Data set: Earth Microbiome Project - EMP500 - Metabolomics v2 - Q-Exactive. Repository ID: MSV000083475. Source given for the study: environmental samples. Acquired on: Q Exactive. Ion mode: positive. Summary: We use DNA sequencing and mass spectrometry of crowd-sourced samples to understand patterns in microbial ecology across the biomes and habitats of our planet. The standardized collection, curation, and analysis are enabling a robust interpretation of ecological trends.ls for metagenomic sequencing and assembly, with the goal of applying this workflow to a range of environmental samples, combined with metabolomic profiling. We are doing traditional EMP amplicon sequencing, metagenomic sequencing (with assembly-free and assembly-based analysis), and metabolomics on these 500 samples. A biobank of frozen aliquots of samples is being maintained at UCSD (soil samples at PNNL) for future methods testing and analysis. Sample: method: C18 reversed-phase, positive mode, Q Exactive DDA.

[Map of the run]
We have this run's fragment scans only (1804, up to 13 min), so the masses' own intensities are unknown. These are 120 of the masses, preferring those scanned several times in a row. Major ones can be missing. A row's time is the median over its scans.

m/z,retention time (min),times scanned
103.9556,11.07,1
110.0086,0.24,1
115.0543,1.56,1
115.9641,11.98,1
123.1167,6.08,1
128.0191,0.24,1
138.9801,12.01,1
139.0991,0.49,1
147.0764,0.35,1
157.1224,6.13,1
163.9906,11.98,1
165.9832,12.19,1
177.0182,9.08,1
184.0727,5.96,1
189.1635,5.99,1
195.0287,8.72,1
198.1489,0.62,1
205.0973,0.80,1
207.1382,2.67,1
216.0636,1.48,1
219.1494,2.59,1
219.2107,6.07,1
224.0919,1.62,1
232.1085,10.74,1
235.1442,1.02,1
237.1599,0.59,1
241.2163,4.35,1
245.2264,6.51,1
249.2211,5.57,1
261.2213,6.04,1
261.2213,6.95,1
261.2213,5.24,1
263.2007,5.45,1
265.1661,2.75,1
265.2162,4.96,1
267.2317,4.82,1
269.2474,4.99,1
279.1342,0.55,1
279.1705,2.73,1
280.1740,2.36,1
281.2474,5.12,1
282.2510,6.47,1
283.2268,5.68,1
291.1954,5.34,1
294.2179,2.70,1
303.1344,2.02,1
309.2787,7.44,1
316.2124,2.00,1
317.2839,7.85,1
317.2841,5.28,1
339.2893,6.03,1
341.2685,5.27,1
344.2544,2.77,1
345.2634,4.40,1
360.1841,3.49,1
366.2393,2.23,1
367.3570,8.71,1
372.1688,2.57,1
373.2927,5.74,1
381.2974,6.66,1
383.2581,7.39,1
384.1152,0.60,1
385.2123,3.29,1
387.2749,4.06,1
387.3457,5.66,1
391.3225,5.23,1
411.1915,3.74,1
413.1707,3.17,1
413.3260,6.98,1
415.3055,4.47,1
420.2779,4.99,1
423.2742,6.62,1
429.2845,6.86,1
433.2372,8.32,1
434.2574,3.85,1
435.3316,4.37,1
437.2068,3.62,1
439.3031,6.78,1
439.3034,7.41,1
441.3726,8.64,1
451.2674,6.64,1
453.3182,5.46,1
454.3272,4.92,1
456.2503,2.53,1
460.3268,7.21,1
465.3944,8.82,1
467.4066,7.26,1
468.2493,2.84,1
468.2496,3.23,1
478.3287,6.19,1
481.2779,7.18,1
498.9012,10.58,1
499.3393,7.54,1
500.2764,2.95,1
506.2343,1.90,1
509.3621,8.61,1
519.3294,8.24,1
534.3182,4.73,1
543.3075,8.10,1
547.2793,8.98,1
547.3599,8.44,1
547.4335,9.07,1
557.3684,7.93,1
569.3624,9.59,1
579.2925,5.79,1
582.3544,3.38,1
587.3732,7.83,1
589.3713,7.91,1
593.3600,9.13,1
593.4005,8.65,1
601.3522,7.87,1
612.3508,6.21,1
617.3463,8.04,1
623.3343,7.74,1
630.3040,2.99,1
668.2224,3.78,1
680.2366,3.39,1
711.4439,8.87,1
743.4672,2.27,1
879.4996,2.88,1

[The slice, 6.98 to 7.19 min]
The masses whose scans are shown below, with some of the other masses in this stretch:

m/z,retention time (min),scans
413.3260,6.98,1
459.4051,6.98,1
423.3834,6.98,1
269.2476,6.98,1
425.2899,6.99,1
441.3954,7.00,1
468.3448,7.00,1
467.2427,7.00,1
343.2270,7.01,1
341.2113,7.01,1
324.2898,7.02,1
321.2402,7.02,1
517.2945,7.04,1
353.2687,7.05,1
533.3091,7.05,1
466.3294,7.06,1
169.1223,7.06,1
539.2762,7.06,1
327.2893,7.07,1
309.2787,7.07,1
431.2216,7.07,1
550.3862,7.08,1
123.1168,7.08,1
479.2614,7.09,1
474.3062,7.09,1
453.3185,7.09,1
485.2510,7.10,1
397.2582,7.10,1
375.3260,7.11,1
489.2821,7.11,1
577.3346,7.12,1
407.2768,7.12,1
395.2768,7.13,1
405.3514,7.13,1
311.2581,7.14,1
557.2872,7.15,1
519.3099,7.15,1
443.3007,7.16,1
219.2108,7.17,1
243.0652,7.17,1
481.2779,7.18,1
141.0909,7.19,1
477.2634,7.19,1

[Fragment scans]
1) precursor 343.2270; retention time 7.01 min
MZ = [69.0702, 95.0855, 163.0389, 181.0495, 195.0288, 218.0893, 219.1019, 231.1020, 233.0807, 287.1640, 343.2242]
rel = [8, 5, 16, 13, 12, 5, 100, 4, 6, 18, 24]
Ion formula C22H31O3+; adduct and structure open. (p = 1.00).
Peaks:
m/z 69.0702 C5H9+
m/z 95.0855 C7H11+
m/z 163.0389 C9H7O3+
m/z 219.1019 C13H15O3+
m/z 231.1020 C14H15O3+
m/z 287.1640 C18H23O3+
m/z 343.2242 precursor

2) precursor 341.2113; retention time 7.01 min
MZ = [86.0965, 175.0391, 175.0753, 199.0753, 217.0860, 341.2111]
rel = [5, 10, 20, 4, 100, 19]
Ion formula C22H29O3+; adduct and structure open. (p = 1.00).
Peaks:
m/z 175.0391 C10H7O3+
m/z 175.0753 C11H11O2+
m/z 199.0753 C13H11O2+
m/z 217.0860 C13H13O3+
m/z 341.2111 precursor

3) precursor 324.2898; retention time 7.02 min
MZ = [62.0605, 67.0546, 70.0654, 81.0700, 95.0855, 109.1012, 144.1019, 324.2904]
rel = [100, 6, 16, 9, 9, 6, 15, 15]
Lipid NAE 18:2 (C20H37NO2, [M+H]+); chains and positions are not fixed. (p = 0.96).
Peaks:
m/z 62.0605 C2H8NO+
m/z 67.0546 C5H7+
m/z 70.0654 C4H8N+
m/z 81.0700 C6H9+
m/z 95.0855 C7H11+
m/z 109.1012 C8H13+
m/z 144.1019 C7H14NO2+
m/z 324.2904 precursor

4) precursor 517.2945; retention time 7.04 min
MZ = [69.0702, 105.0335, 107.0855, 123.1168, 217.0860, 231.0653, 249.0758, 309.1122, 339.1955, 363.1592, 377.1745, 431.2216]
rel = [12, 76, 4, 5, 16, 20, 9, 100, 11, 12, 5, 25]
C33H41O5+; most likely C33H40O5 as [M+H]+. No structure assigned. (p = 0.79).
Peaks:
m/z 69.0702 C5H9+
m/z 105.0335 C7H5O+
m/z 107.0855 C8H11+
m/z 123.1168 C9H15+
m/z 217.0860 C13H13O3+
m/z 231.0653 C13H11O4+
m/z 249.0758 C13H13O5+
m/z 309.1122 C19H17O4+
m/z 339.1955 C22H27O3+
m/z 363.1592 C23H23O4+
m/z 377.1745 C24H25O4+
m/z 431.2216 C28H31O4+

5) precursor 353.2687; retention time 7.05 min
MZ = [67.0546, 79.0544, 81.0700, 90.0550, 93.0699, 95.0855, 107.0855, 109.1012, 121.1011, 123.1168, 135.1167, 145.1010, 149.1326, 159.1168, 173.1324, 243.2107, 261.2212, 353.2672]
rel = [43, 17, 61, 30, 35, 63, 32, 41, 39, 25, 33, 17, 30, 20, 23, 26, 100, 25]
A weak lead: MG 18:3, C21H36O4, [M+H]+. (p = 0.57).
Peaks:
m/z 67.0546 C5H7+
m/z 79.0544 C6H7+
m/z 81.0700 C6H9+
m/z 93.0699 C7H9+
m/z 95.0855 C7H11+
m/z 107.0855 C8H11+
m/z 109.1012 C8H13+
m/z 123.1168 C9H15+
m/z 145.1010 C11H13+
m/z 149.1326 C11H17+
m/z 159.1168 C12H15+
m/z 173.1324 C13H17+
m/z 243.2107 C18H27+
m/z 261.2212 C18H29O+
m/z 353.2672 precursor

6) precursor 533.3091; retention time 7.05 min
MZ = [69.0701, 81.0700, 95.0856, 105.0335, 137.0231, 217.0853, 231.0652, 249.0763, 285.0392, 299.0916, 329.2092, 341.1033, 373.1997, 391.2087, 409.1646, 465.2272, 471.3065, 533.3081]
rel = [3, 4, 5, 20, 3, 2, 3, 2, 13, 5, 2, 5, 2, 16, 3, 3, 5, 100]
Small ions: 95.0856 C7H11+, 81.0700 C6H9+, 69.0701 C5H9+. Tentative formulas, best first: C28H46NaO8+ 0.10.

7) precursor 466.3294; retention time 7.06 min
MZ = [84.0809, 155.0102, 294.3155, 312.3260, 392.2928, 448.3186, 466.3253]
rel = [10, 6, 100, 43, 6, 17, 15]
C23H49NO6P+; most likely C23H48NO6P as [M+H]+. No structure assigned. (p = 0.97). Class: Glycerophospholipids.
Peaks:
m/z 84.0809 C5H10N+
m/z 155.0102 C3H8O5P+
m/z 294.3155 C20H40N+
m/z 312.3260 C20H42NO+
m/z 392.2928 C20H43NO4P+
m/z 448.3186 C23H47NO5P+
m/z 466.3253 precursor

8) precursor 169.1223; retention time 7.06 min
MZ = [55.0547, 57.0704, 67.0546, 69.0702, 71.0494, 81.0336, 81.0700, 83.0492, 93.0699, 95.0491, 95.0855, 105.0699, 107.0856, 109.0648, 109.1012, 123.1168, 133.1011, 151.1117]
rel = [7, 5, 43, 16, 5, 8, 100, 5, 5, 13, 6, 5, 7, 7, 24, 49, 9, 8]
Ion formula C10H17O2+; adduct and structure open. (p = 1.00).
Peaks:
m/z 55.0547 C4H7+
m/z 57.0704 C4H9+
m/z 67.0546 C5H7+
m/z 69.0702 C5H9+
m/z 71.0494 C4H7O+
m/z 81.0336 C5H5O+
m/z 81.0700 C6H9+
m/z 83.0492 C5H7O+
m/z 93.0699 C7H9+
m/z 95.0491 C6H7O+
m/z 95.0855 C7H11+
m/z 105.0699 C8H9+
m/z 107.0856 C8H11+
m/z 109.0648 C7H9O+
m/z 109.1012 C8H13+
m/z 123.1168 C9H15+
m/z 133.1011 C10H13+
m/z 151.1117 C10H15O+

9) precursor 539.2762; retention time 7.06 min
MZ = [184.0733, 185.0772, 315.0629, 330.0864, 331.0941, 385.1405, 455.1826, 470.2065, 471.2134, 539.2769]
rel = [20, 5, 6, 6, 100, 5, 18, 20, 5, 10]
Elutes with scan 4, and the two masses fit one molecule, C33H40O5, as [M+H]+ there and [M+Na]+ here. That would make the ion C33H40NaO5+.
Peaks:
m/z 315.0629 C18H12NaO4+
m/z 331.0941 C19H16NaO4+
m/z 385.1405 C23H22NaO4+
m/z 455.1826 C27H28NaO5+
m/z 470.2065 C28H31NaO5+•
m/z 471.2134 C28H32NaO5+
m/z 539.2769 precursor

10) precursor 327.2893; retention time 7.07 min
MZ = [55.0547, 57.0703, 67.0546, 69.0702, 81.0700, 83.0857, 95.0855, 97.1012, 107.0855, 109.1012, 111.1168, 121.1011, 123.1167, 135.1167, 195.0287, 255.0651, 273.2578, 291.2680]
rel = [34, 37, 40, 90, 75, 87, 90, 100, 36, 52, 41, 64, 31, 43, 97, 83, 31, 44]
Ion formula C20H39O3+; adduct and structure open. (p = 0.97).
Peaks:
m/z 55.0547 C4H7+
m/z 57.0703 C4H9+
m/z 67.0546 C5H7+
m/z 69.0702 C5H9+
m/z 81.0700 C6H9+
m/z 83.0857 C6H11+
m/z 95.0855 C7H11+
m/z 97.1012 C7H13+
m/z 107.0855 C8H11+
m/z 109.1012 C8H13+
m/z 111.1168 C8H15+
m/z 123.1167 C9H15+
m/z 273.2578 C20H33+
m/z 291.2680 C20H35O+

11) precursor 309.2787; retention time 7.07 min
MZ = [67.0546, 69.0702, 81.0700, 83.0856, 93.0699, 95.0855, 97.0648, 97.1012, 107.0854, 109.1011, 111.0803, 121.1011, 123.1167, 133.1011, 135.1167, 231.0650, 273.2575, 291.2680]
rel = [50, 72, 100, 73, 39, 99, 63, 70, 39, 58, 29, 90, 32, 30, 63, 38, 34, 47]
Ion formula C20H37O2+; adduct and structure open. (p = 1.00). Class: Fatty Acyls.
Peaks:
m/z 67.0546 C5H7+
m/z 69.0702 C5H9+
m/z 81.0700 C6H9+
m/z 83.0856 C6H11+
m/z 93.0699 C7H9+
m/z 95.0855 C7H11+
m/z 97.0648 C6H9O+
m/z 97.1012 C7H13+
m/z 107.0854 C8H11+
m/z 109.1011 C8H13+
m/z 111.0803 C7H11O+
m/z 123.1167 C9H15+
m/z 133.1011 C10H13+
m/z 273.2575 C20H33+
m/z 291.2680 C20H35O+

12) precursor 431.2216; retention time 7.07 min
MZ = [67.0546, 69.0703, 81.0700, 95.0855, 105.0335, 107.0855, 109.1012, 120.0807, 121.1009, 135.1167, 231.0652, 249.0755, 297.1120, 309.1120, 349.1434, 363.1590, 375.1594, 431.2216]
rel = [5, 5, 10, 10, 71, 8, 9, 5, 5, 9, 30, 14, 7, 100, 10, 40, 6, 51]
Ion formula C28H31O4+; adduct and structure open. (p = 0.95).
Peaks:
m/z 67.0546 C5H7+
m/z 69.0703 C5H9+
m/z 81.0700 C6H9+
m/z 95.0855 C7H11+
m/z 105.0335 C7H5O+
m/z 107.0855 C8H11+
m/z 109.1012 C8H13+
m/z 231.0652 C13H11O4+
m/z 297.1120 C18H17O4+
m/z 309.1120 C19H17O4+
m/z 349.1434 C22H21O4+
m/z 363.1590 C23H23O4+
m/z 375.1594 C24H23O4+
m/z 431.2216 precursor

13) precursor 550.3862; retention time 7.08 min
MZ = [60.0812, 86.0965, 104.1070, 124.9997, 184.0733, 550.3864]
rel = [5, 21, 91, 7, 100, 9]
lysophosphatidylcholine; LPC 20:1; C28H56NO7P; [M+H]+.
Peaks:
m/z 60.0812 C3H10N+
m/z 86.0965 C5H12N+
m/z 104.1070 C5H14NO+
m/z 124.9997 C2H6O4P+
m/z 184.0733 C5H15NO4P+
m/z 550.3864 precursor

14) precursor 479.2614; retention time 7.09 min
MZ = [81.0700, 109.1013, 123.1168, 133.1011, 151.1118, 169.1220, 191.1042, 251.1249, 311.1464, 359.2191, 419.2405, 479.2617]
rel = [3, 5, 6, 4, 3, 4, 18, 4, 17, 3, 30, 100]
C24H40NaO8+; most likely C24H40O8 as [M+Na]+. No structure assigned. (p = 0.99).
Peaks:
m/z 81.0700 C6H9+
m/z 109.1013 C8H13+
m/z 123.1168 C9H15+
m/z 133.1011 C10H13+
m/z 151.1118 C10H15O+
m/z 169.1220 C10H17O2+
m/z 191.1042 C10H16NaO2+
m/z 251.1249 C12H20NaO4+
m/z 311.1464 C14H24NaO6+
m/z 359.2191 C20H32NaO4+
m/z 419.2405 C22H36NaO6+
m/z 479.2617 precursor

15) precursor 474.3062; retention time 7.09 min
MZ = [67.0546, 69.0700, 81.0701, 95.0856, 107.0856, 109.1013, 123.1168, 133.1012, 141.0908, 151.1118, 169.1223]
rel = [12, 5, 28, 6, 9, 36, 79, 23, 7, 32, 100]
Elutes with scan 14, and the two masses fit one molecule, C24H40O8, as [M+Na]+ there and [M+NH4]+ here. That would make the ion C24H44NO8+.
Peaks:
m/z 67.0546 C5H7+
m/z 69.0700 C5H9+
m/z 81.0701 C6H9+
m/z 95.0856 C7H11+
m/z 107.0856 C8H11+
m/z 109.1013 C8H13+
m/z 123.1168 C9H15+
m/z 133.1012 C10H13+
m/z 141.0908 C8H13O2+
m/z 151.1118 C10H15O+
m/z 169.1223 C10H17O2+

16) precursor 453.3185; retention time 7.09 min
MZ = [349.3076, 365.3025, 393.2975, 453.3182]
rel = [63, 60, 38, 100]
C24H46NaO6+; most likely C24H46O6 as [M+Na]+. No structure assigned. (p = 0.85).
Peaks:
m/z 349.3076 C21H42NaO2+
m/z 365.3025 C21H42NaO3+
m/z 393.2975 C22H42NaO4+
m/z 453.3182 precursor

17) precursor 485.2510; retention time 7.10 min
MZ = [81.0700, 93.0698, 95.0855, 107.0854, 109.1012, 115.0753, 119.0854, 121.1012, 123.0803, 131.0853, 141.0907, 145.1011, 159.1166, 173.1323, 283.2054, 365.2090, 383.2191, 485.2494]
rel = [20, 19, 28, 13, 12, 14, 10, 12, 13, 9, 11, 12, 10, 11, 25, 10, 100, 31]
C26H38NaO7+; most likely C26H38O7 as [M+Na]+. No structure assigned. (p = 0.97).
Peaks:
m/z 81.0700 C6H9+
m/z 93.0698 C7H9+
m/z 95.0855 C7H11+
m/z 107.0854 C8H11+
m/z 109.1012 C8H13+
m/z 115.0753 C6H11O2+
m/z 119.0854 C9H11+
m/z 123.0803 C8H11O+
m/z 131.0853 C10H11+
m/z 141.0907 C8H13O2+
m/z 145.1011 C11H13+
m/z 159.1166 C12H15+
m/z 173.1323 C13H17+
m/z 283.2054 C20H27O+
m/z 365.2090 C22H30NaO3+
m/z 383.2191 C22H32NaO4+
m/z 485.2494 precursor
Structure candidates for C26H38O7 [M+Na]+, most likely first:
C=CC(=C)CCC1(C)C(C)CCC23C(OC(C)=O)OC(OC(C)=O)C2CC(OC(C)=O)CC13, p=0.26
CC(=O)OC1C=C(C)C2C3CC(C)=CCCC(C)(OC(C)=O)C(O3)C2C1C(C)(C)OC(C)=O, p=0.05
something else, p=0.69

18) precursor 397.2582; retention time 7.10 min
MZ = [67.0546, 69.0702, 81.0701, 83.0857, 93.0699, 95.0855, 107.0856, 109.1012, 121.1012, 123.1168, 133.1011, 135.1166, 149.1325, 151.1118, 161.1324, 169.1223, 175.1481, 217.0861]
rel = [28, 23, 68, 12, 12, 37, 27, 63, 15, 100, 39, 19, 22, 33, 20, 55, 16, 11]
Ion formula C22H37O6+; adduct and structure open. (p = 0.98).
Peaks:
m/z 67.0546 C5H7+
m/z 69.0702 C5H9+
m/z 81.0701 C6H9+
m/z 83.0857 C6H11+
m/z 93.0699 C7H9+
m/z 95.0855 C7H11+
m/z 107.0856 C8H11+
m/z 109.1012 C8H13+
m/z 123.1168 C9H15+
m/z 133.1011 C10H13+
m/z 149.1325 C11H17+
m/z 151.1118 C10H15O+
m/z 161.1324 C12H17+
m/z 169.1223 C10H17O2+
m/z 175.1481 C13H19+
m/z 217.0861 C13H13O3+

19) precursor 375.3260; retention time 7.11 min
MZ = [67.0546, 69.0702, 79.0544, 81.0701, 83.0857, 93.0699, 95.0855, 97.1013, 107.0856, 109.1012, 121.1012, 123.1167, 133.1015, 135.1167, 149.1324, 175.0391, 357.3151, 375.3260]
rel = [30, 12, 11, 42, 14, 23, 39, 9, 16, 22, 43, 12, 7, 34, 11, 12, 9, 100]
Ion formula C25H43O2+; adduct and structure open. (p = 1.00).
Peaks:
m/z 67.0546 C5H7+
m/z 69.0702 C5H9+
m/z 79.0544 C6H7+
m/z 81.0701 C6H9+
m/z 83.0857 C6H11+
m/z 93.0699 C7H9+
m/z 95.0855 C7H11+
m/z 97.1013 C7H13+
m/z 107.0856 C8H11+
m/z 109.1012 C8H13+
m/z 123.1167 C9H15+
m/z 133.1015 C10H13+
m/z 149.1324 C11H17+
m/z 357.3151 C25H41O+
m/z 375.3260 precursor

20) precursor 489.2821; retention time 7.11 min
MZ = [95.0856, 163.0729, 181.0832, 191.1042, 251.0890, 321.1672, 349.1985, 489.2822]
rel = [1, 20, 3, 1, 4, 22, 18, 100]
Small ions: 95.0856 C7H11+. Tentative formulas, best first: C26H42NaO7+ 0.39.

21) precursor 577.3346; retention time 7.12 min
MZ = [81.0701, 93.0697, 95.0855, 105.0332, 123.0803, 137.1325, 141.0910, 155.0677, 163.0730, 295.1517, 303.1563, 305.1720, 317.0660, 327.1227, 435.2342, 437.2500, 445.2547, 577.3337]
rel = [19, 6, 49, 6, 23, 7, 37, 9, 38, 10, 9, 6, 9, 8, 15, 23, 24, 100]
C30H50NaO9+; most likely C30H50O9 as [M+Na]+. No structure assigned. (p = 0.92).
Peaks:
m/z 81.0701 C6H9+
m/z 93.0697 C7H9+
m/z 95.0855 C7H11+
m/z 105.0332 C7H5O+
m/z 123.0803 C8H11O+
m/z 137.1325 C10H17+
m/z 141.0910 C8H13O2+
m/z 155.0677 C6H12NaO3+
m/z 163.0730 C8H12NaO2+
m/z 295.1517 C14H24NaO5+
m/z 303.1563 C16H24NaO4+
m/z 305.1720 C16H26NaO4+
m/z 435.2342 C22H36NaO7+
m/z 437.2500 C22H38NaO7+
m/z 445.2547 C24H38NaO6+
m/z 577.3337 precursor

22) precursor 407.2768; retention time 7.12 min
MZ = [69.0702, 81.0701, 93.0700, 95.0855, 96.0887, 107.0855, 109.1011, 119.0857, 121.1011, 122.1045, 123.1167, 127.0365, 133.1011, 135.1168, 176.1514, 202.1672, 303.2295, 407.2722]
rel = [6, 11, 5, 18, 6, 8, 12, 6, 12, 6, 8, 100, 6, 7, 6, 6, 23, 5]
Tentative composition C22H40NaO5+. This ion alone may not settle the call. (p = 0.59).
Peaks:
m/z 69.0702 C5H9+
m/z 81.0701 C6H9+
m/z 93.0700 C7H9+
m/z 95.0855 C7H11+
m/z 107.0855 C8H11+
m/z 109.1011 C8H13+
m/z 119.0857 C9H11+
m/z 123.1167 C9H15+
m/z 127.0365 C4H8NaO3+
m/z 133.1011 C10H13+
m/z 303.2295 C18H32NaO2+
m/z 407.2722 precursor

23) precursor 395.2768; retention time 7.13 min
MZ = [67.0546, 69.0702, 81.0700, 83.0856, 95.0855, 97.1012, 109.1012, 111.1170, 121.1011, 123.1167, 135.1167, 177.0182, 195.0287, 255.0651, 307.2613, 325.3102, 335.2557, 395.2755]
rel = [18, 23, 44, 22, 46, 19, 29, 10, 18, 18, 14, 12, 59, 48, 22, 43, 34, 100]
Tentative composition C21H40NaO5+. This ion alone may not settle the call. (p = 0.70).
Peaks:
m/z 67.0546 C5H7+
m/z 69.0702 C5H9+
m/z 81.0700 C6H9+
m/z 83.0856 C6H11+
m/z 95.0855 C7H11+
m/z 97.1012 C7H13+
m/z 109.1012 C8H13+
m/z 111.1170 C8H15+
m/z 123.1167 C9H15+
m/z 307.2613 C18H36NaO2+
m/z 335.2557 C19H36NaO3+
m/z 395.2755 precursor

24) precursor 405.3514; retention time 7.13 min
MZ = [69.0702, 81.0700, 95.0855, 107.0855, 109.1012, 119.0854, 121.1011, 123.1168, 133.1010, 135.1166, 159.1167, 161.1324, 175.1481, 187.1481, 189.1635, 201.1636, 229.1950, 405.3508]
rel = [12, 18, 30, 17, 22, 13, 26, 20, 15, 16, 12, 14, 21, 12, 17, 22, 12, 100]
Ion formula C30H45+; adduct and structure open. This scan alone may not settle the call. (p = 0.96).
Peaks:
m/z 69.0702 C5H9+
m/z 81.0700 C6H9+
m/z 95.0855 C7H11+
m/z 107.0855 C8H11+
m/z 109.1012 C8H13+
m/z 119.0854 C9H11+
m/z 123.1168 C9H15+
m/z 133.1010 C10H13+
m/z 159.1167 C12H15+
m/z 161.1324 C12H17+
m/z 175.1481 C13H19+
m/z 187.1481 C14H19+
m/z 189.1635 C14H21+
m/z 201.1636 C15H21+
m/z 229.1950 C17H25+
m/z 405.3508 precursor
Structure candidates for C30H48O2 [M+H-2H2O]+, most likely first:
Ganodermadiol, CC(=CCCC(C)C1CCC2(C)C3=CCC4C(C)(CCC(O)C4(C)C)C3=CCC12C)CO, p=0.10
something else, p=0.90

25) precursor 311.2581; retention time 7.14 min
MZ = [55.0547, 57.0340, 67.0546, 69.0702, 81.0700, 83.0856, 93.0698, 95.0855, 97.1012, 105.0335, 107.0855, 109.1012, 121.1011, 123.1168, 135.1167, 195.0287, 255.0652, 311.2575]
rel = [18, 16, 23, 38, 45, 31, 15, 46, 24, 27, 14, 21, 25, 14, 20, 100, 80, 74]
Tentative composition C19H35O3+. (p = 0.85).
Peaks:
m/z 55.0547 C4H7+
m/z 57.0340 C3H5O+
m/z 67.0546 C5H7+
m/z 69.0702 C5H9+
m/z 81.0700 C6H9+
m/z 83.0856 C6H11+
m/z 93.0698 C7H9+
m/z 95.0855 C7H11+
m/z 97.1012 C7H13+
m/z 105.0335 C7H5O+
m/z 107.0855 C8H11+
m/z 109.1012 C8H13+
m/z 123.1168 C9H15+
m/z 311.2575 precursor

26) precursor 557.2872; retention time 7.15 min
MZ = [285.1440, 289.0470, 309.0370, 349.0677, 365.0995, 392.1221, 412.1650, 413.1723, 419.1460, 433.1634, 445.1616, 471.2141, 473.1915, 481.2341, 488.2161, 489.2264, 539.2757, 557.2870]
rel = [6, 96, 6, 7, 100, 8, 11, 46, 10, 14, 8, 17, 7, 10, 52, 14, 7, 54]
Tentative formulas, best first: C28H46O9P+ 0.76; C33H42NaO6+ 0.18. If right, neutral C28H45O9P, [M+H]+. Under C28H46O9P+: fragment formulas: 539.2757 C28H44O8P+, 489.2264 C23H38O9P+, 481.2341 C25H38O7P+, 471.2141 C23H36O8P+, 445.1616 C20H30O9P+, 433.1634 C19H30O9P+, 419.1460 C18H28O9P+, 413.1723 C20H30O7P+, 365.0995 C14H22O9P+, 349.0677 C13H18O9P+, 309.0370 C10H14O9P+, 289.0470 C11H14O7P+.

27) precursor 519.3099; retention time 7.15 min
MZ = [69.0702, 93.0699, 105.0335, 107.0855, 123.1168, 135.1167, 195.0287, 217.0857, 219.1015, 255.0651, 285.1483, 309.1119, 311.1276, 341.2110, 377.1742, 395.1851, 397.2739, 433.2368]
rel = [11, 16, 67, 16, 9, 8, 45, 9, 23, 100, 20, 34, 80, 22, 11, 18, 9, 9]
Ion formula C33H43O5+; adduct and structure open. (p = 0.92).
Peaks:
m/z 69.0702 C5H9+
m/z 93.0699 C7H9+
m/z 105.0335 C7H5O+
m/z 107.0855 C8H11+
m/z 123.1168 C9H15+
m/z 195.0287 C9H7O5+
m/z 217.0857 C13H13O3+
m/z 219.1015 C13H15O3+
m/z 255.0651 C15H11O4+
m/z 285.1483 C18H21O3+
m/z 309.1119 C19H17O4+
m/z 311.1276 C19H19O4+
m/z 341.2110 C22H29O3+
m/z 377.1742 C24H25O4+
m/z 395.1851 C24H27O5+
m/z 397.2739 C26H37O3+
m/z 433.2368 C28H33O4+

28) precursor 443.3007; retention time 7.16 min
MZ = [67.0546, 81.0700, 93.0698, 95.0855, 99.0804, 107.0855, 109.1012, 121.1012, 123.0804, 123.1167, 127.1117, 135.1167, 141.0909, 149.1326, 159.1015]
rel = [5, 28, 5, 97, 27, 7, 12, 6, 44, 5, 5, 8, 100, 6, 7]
Ion formula C24H43O7+; adduct and structure open. (p = 0.98).
Peaks:
m/z 67.0546 C5H7+
m/z 81.0700 C6H9+
m/z 93.0698 C7H9+
m/z 95.0855 C7H11+
m/z 99.0804 C6H11O+
m/z 107.0855 C8H11+
m/z 109.1012 C8H13+
m/z 123.0804 C8H11O+
m/z 123.1167 C9H15+
m/z 127.1117 C8H15O+
m/z 141.0909 C8H13O2+
m/z 149.1326 C11H17+
m/z 159.1015 C8H15O3+

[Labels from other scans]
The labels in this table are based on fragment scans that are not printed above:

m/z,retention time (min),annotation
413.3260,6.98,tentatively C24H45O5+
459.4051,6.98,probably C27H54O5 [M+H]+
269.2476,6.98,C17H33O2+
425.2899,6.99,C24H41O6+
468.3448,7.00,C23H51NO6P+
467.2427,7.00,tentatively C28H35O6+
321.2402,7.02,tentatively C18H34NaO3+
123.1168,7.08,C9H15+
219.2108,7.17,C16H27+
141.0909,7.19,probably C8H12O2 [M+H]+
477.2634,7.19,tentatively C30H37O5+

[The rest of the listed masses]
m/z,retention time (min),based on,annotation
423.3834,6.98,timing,probably [M+H-2H2O]+ of the molecule that gives 459.4051 (C27H54O5)
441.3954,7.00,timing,probably [M+H-H2O]+ of the molecule that gives 459.4051 (C27H54O5)
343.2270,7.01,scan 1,C22H31O3+
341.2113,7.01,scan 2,C22H29O3+
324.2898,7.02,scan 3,"NAE 18:2, C20H37NO2 [M+H]+"
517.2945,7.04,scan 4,probably C33H40O5 [M+H]+
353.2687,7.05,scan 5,"tentatively MG 18:3, C21H36O4 [M+H]+"
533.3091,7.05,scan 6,no label
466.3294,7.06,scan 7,probably C23H48NO6P [M+H]+
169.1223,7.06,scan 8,C10H17O2+
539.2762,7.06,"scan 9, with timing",probably [M+Na]+ of the molecule that gives 517.2945 (C33H40O5)
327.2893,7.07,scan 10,C20H39O3+
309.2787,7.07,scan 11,C20H37O2+
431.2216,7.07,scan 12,C28H31O4+
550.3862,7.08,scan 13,"LPC 20:1, C28H56NO7P [M+H]+"
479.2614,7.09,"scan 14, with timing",probably [M+Na]+ of the molecule that gives 474.3062 (C24H40O8)
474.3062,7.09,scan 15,probably C24H40O8 [M+NH4]+
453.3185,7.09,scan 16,probably C24H46O6 [M+Na]+
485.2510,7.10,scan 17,probably C26H38O7 [M+Na]+
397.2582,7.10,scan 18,C22H37O6+
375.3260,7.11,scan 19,C25H43O2+
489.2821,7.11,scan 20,no label
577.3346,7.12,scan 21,probably C30H50O9 [M+Na]+
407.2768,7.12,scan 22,tentatively C22H40NaO5+
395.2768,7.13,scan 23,tentatively C21H40NaO5+
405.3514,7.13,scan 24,probably C30H45+
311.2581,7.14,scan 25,tentatively C19H35O3+
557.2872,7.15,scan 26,no label
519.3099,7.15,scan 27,C33H43O5+
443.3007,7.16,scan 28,C24H43O7+
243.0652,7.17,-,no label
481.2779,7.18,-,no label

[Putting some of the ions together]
- At 6.98 min, 3 masses probably come from one molecule, C27H54O5: 459.4051 [M+H]+, 441.3954 [M+H-H2O]+ and 423.3834 [M+H-2H2O]+.
- At 7.04 min, 2 masses probably come from one molecule, C33H40O5: 517.2945 [M+H]+ and 539.2762 [M+Na]+.
- At 7.09 min, 2 masses probably come from one molecule, C24H40O8: 474.3062 [M+NH4]+ and 479.2614 [M+Na]+.